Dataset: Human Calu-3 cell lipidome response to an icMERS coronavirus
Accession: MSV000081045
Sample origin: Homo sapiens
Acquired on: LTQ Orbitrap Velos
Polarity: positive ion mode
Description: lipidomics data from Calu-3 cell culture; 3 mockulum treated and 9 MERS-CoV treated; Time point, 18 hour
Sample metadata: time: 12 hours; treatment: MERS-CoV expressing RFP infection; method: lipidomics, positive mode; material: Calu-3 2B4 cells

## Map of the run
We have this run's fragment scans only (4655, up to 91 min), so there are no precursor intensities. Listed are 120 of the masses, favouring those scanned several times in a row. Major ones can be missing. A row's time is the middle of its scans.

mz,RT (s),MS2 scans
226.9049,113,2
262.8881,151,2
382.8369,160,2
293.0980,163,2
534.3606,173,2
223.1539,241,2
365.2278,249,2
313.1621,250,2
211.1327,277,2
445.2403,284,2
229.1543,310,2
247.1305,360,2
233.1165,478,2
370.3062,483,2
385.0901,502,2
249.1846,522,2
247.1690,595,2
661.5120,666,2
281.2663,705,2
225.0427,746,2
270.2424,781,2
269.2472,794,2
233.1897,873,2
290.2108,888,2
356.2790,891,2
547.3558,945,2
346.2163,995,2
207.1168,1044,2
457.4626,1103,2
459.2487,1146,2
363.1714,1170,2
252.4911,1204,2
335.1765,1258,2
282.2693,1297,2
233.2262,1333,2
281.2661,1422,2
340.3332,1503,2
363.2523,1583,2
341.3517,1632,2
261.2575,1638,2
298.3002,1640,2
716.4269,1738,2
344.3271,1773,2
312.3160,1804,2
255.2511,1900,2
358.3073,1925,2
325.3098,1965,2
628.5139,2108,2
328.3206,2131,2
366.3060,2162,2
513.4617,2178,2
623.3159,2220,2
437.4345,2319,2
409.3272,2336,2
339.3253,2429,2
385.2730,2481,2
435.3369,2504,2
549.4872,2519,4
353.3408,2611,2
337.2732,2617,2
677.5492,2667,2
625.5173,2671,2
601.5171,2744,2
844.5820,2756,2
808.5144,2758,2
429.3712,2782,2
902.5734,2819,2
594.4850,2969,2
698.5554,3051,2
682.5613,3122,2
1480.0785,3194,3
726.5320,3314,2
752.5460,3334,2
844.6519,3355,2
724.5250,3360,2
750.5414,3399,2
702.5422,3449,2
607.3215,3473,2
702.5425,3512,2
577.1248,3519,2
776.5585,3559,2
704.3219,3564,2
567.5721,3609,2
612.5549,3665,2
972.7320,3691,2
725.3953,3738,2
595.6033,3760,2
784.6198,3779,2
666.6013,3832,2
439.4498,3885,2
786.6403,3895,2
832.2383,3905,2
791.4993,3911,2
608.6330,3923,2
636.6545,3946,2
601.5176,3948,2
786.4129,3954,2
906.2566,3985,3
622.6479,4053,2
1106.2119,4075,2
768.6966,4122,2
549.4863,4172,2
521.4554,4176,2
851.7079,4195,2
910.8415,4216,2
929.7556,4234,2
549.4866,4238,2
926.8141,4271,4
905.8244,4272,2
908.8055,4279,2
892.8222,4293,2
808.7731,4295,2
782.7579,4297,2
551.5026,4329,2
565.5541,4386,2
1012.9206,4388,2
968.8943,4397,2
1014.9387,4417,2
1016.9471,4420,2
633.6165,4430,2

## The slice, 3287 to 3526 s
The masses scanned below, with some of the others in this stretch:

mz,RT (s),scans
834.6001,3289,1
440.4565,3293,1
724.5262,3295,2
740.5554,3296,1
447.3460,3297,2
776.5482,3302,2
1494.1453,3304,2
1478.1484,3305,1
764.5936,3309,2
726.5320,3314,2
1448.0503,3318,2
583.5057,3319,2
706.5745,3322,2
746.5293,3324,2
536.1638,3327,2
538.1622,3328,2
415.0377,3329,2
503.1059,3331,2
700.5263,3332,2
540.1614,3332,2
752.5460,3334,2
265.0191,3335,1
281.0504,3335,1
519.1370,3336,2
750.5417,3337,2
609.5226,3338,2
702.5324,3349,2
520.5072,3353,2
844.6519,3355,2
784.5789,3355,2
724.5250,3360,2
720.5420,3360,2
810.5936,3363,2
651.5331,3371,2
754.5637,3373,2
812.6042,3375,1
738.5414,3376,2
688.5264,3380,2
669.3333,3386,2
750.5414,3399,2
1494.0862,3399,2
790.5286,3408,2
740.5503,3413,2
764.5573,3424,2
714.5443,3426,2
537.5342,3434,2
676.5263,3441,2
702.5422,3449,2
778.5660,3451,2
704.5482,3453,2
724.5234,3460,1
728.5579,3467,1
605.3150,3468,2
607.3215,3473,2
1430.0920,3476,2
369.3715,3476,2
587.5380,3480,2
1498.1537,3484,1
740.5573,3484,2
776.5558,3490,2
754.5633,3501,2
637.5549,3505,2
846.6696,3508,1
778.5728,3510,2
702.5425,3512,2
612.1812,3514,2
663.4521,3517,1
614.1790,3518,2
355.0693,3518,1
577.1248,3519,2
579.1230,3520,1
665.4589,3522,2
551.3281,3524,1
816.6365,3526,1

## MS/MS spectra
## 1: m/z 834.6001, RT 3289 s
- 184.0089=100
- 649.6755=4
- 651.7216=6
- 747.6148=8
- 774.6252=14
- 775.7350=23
Best ion formula, uncertain: C48H85NO8P+.

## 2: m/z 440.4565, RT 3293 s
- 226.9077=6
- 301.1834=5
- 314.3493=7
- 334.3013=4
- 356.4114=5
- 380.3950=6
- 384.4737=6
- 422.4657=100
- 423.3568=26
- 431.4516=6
Best ion formula, uncertain: C27H58N3O+. A better scan would help confirm this. Some main peaks are unassigned, so the spectrum may be mixed.

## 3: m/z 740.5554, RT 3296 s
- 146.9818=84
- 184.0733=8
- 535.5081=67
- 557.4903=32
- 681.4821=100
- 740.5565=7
A weak lead: PC O-32:1, C40H80NO7P, [M+Na]+.
Peak assignments:
- 146.9818: C2H5NaO4P+
- 681.4821: C37H71NaO7P+
- 740.5565: C40H80NNaO7P+ (precursor)

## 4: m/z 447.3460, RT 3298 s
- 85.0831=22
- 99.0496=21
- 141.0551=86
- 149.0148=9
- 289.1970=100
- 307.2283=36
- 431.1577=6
C28H47O4+; most likely C28H46O4 as [M+H]+. No structure assigned. Some main peaks are unassigned, so the spectrum may be mixed.

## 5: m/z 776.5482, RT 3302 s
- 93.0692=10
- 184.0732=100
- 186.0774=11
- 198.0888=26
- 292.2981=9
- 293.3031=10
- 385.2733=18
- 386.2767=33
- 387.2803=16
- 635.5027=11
Best ion formula, uncertain: C45H77NO7P+. The selected precursor is its M+2 isotope peak.

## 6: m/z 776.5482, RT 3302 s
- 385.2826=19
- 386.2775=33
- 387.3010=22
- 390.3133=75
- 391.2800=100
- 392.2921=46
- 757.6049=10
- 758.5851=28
Best ion formula, uncertain: C45H77NO7P+. The selected precursor is its M+2 isotope peak.

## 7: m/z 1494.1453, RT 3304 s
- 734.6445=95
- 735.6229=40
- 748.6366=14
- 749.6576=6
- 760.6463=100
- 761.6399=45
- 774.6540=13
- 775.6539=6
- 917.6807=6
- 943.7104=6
Best ion formula, uncertain: C80H164N2NaO16P2+. Another ion of the same compound would help confirm this. Some main peaks are unassigned, so the spectrum may be mixed.

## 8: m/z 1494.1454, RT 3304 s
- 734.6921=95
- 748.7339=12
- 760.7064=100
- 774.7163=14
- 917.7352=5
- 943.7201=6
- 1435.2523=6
Best ion formula, uncertain: C80H164N2NaO16P2+. Another ion of the same compound would help confirm this. Some main peaks are unassigned, so the spectrum may be mixed.

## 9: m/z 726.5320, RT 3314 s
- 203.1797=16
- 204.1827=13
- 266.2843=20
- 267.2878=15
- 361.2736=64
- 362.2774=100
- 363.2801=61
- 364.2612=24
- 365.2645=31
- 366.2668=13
Best ion formula, uncertain: C41H75NO7P+. The selected precursor is its M+2 isotope peak.

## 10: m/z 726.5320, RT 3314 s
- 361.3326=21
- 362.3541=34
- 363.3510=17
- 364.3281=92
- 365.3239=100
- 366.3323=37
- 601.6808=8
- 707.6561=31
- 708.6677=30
Best ion formula, uncertain: C41H75NO7P+. The selected precursor is its M+2 isotope peak.

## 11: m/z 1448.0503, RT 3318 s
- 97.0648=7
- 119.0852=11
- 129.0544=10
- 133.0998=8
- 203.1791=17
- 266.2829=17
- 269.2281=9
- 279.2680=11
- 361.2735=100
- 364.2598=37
Likely the lipid PE O-36:5 (C41H74NO7P, [2M+H]+). Another ion of the same compound would help confirm this.
Peak assignments:
- 97.0648: C6H9O+
- 119.0852: C9H11+
- 129.0544: C6H9O3+
- 203.1791: C15H23+
- 279.2680: C19H35O+
- 361.2735: C23H37O3+
- 364.2598: C18H39NO4P+

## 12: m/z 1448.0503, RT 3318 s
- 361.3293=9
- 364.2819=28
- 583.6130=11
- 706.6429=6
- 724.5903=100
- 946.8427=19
Best ion formula, uncertain: C82H149N2O14P2+. Another ion of the same compound would help confirm this. Some main peaks are unassigned, so the spectrum may be mixed.

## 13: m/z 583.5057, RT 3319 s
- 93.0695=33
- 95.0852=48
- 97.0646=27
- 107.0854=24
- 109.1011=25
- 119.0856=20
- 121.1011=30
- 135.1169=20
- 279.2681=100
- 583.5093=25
Best ion formula, uncertain: C39H67O3+.
Peak assignments:
- 93.0695: C7H9+
- 95.0852: C7H11+
- 97.0646: C6H9O+
- 107.0854: C8H11+
- 109.1011: C8H13+
- 119.0856: C9H11+
- 121.1011: C9H13+
- 135.1169: C10H15+
- 279.2681: C19H35O+
- 583.5093: C39H67O3+ (precursor)

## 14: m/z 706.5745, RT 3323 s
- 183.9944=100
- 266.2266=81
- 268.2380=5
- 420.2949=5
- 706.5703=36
Best ion formula, uncertain: C39H81NO7P+. A better scan would help confirm this.

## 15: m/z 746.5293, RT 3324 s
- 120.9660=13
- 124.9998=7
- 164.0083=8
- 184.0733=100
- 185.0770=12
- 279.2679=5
A weak lead: PC 32:2;O, C40H76NO9P, [M+H]+.
Peak assignments:
- 124.9998: C2H6O4P+
- 184.0733: C5H15NO4P+
- 279.2679: C19H35O+

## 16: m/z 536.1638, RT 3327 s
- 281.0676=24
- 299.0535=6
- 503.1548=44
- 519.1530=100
Likely siloxane background ion. A better scan would help confirm this.

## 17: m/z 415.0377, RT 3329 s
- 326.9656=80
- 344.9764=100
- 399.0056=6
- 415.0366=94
Likely inorganic or metal-containing ion.

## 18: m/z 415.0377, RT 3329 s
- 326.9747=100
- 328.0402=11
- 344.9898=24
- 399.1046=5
Likely inorganic or metal-containing ion.

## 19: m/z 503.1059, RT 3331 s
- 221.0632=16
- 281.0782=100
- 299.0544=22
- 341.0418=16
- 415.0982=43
Likely siloxane background ion. A better scan would help confirm this.

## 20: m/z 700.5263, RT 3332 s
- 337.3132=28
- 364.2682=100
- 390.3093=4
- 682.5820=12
Best ion formula, uncertain: C39H75NO7P+.

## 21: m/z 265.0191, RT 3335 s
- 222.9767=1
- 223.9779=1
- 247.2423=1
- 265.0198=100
Likely inorganic or metal-containing ion. A better scan would help confirm this.

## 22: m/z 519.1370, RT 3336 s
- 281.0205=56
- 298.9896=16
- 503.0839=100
Likely siloxane background ion. A better scan would help confirm this.

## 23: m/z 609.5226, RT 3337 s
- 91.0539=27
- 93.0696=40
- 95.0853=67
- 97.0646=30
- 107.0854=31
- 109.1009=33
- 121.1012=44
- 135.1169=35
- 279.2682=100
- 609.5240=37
Tentative formulas, best first: C41H69O3+ 0.88. If right, neutral C41H68O3, [M+H]+. Under C41H69O3+: fragments: 279.2682 C19H35O+, 135.1169 C10H15+, 121.1012 C9H13+, 109.1009 C8H13+, 107.0854 C8H11+, 97.0646 C6H9O+, 95.0853 C7H11+, 93.0696 C7H9+, 91.0539 C7H7+. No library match.

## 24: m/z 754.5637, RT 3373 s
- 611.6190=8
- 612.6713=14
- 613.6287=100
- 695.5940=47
Best ion formula, uncertain: C43H79NO7P+. The selected precursor is its M+2 isotope peak.

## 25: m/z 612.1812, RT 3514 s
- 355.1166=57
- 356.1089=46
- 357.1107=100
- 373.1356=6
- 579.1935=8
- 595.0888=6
Likely siloxane background ion. A better scan would help confirm this.

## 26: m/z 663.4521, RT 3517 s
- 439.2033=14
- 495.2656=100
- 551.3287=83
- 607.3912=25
Likely Tris(2,4-di-tert-butylphenyl)phosphate, CC(C)(C)c1ccc(OP(=O)(Oc2ccc(C(C)(C)C)cc2C(C)(C)C)Oc2ccc(C(C)(C)C)cc2C(C)(C)C)c(C(C)(C)C)c1 or a close isomer (C42H63O4P, [M+H]+).
Peak assignments:
- 439.2033: C26H32O4P+
- 495.2656: C30H40O4P+
- 551.3287: C34H48O4P+
- 607.3912: C38H56O4P+
Structure candidates for C42H63O4P [M+H]+, most likely first:
- Tris(2,4-di-tert-butylphenyl)phosphate, CC(C)(C)c1ccc(OP(=O)(Oc2ccc(C(C)(C)C)cc2C(C)(C)C)Oc2ccc(C(C)(C)C)cc2C(C)(C)C)c(C(C)(C)C)c1 (0.40)
- tris(3,5-ditert-butylphenyl) phosphate, CC(C)(C)c1cc(OP(=O)(Oc2cc(C(C)(C)C)cc(C(C)(C)C)c2)Oc2cc(C(C)(C)C)cc(C(C)(C)C)c2)cc(C(C)(C)C)c1 (0.04)
- something else (0.56)

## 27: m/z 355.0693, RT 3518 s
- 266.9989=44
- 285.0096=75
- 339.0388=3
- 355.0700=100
Likely siloxane background ion.

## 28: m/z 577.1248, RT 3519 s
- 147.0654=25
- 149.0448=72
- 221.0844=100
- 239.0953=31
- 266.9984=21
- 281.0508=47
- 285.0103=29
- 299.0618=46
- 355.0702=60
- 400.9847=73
No confident formula. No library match.

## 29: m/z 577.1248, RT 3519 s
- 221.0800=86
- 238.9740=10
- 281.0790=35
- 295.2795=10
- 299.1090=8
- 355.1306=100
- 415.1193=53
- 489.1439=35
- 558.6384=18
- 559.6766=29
Likely siloxane background ion. A better scan would help confirm this.

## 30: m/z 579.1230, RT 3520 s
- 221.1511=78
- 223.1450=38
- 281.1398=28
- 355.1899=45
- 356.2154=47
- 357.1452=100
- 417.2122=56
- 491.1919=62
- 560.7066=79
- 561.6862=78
Likely siloxane background ion. A better scan would help confirm this.

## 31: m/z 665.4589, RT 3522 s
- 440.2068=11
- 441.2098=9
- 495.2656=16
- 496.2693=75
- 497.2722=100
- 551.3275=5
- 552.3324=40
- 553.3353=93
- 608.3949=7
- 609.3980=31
Best ion formula, uncertain: C42H64O4P+. The selected precursor is its M+2 isotope peak.

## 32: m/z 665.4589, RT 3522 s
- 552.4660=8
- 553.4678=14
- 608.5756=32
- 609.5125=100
Best ion formula, uncertain: C42H64O4P+. The selected precursor is its M+2 isotope peak.

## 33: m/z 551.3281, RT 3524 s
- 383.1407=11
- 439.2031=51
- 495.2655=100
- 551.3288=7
[M+H]+ of C34H47O4P; best candidate, uncertain: bis(2,4-ditert-butylphenyl) phenyl phosphate, CC(C)(C)c1ccc(OP(=O)(Oc2ccccc2)Oc2ccc(C(C)(C)C)cc2C(C)(C)C)c(C(C)(C)C)c1.
Peak assignments:
- 383.1407: C22H24O4P+
- 439.2031: C26H32O4P+
- 495.2655: C30H40O4P+
- 551.3288: C34H48O4P+ (precursor)
Structure candidates for C34H47O4P [M+H]+, most likely first:
- bis(2,4-ditert-butylphenyl) phenyl phosphate, CC(C)(C)c1ccc(OP(=O)(Oc2ccccc2)Oc2ccc(C(C)(C)C)cc2C(C)(C)C)c(C(C)(C)C)c1 (0.54)
- something else (0.46)

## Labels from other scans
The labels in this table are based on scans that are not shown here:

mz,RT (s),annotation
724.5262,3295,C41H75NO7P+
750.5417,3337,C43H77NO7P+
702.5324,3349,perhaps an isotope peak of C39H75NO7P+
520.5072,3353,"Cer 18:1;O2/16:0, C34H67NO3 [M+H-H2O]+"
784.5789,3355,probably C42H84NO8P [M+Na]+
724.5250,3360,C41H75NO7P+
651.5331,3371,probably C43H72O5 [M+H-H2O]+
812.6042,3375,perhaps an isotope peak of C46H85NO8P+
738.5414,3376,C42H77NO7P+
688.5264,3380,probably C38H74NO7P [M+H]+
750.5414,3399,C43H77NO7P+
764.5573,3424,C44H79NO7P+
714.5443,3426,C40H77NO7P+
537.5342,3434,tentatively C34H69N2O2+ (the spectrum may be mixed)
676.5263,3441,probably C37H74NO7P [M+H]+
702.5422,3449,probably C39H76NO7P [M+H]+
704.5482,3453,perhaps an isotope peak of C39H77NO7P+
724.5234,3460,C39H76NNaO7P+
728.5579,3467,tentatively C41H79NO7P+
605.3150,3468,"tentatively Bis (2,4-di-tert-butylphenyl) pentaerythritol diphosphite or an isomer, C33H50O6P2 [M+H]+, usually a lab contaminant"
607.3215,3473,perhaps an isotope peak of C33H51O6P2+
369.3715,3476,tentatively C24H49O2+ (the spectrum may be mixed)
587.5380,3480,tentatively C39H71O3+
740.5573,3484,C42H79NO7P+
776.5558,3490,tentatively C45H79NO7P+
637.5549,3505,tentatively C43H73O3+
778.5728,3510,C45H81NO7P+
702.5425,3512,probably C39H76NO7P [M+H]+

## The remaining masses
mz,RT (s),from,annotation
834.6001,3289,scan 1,tentatively C48H85NO8P+
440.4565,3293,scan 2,tentatively C27H58N3O+ (the spectrum may be mixed)
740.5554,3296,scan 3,"tentatively PC O-32:1, C40H80NO7P [M+Na]+"
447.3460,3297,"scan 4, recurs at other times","probably C28H46O4 [M+H]+ (the spectrum may be mixed) (perhaps background, or a peak's tail)"
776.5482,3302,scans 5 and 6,perhaps an isotope peak of C45H77NO7P+
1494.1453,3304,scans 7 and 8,tentatively C80H164N2NaO16P2+ (the spectrum may be mixed)
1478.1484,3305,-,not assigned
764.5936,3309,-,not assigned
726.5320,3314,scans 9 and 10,perhaps an isotope peak of C41H75NO7P+
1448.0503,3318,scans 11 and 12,"likely PE O-36:5, C41H74NO7P [2M+H]+"
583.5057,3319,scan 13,tentatively C39H67O3+
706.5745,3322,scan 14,tentatively C39H81NO7P+
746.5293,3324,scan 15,"tentatively PC 32:2;O, C40H76NO9P [M+H]+"
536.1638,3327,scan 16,probably a siloxane background ion
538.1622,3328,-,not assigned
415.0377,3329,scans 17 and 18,probably an inorganic or metal-containing ion
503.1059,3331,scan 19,probably a siloxane background ion
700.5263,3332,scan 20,tentatively C39H75NO7P+
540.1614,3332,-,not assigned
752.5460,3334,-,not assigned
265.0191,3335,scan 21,probably an inorganic or metal-containing ion
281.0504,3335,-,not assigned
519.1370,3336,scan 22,probably a siloxane background ion
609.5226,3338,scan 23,not assigned
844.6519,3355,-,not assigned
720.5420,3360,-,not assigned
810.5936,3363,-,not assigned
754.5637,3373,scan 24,perhaps an isotope peak of C43H79NO7P+
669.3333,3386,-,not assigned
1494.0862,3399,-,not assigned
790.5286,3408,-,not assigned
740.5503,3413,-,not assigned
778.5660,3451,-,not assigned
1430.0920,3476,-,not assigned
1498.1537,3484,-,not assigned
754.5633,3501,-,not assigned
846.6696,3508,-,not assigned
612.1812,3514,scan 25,probably a siloxane background ion
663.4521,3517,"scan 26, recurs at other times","likely Tris(2,4-di-tert-butylphenyl)phosphate or an isomer, C42H63O4P [M+H]+, usually a lab contaminant (perhaps background, or a peak's tail)"
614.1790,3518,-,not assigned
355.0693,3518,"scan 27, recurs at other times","probably a siloxane background ion (perhaps background, or a peak's tail)"
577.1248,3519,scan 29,probably a siloxane background ion
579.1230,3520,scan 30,probably a siloxane background ion
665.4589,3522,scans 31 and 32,perhaps an isotope peak of C42H64O4P+
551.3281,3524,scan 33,"tentatively bis(2,4-ditert-butylphenyl) phenyl phosphate, C34H47O4P [M+H]+, usually a lab contaminant"
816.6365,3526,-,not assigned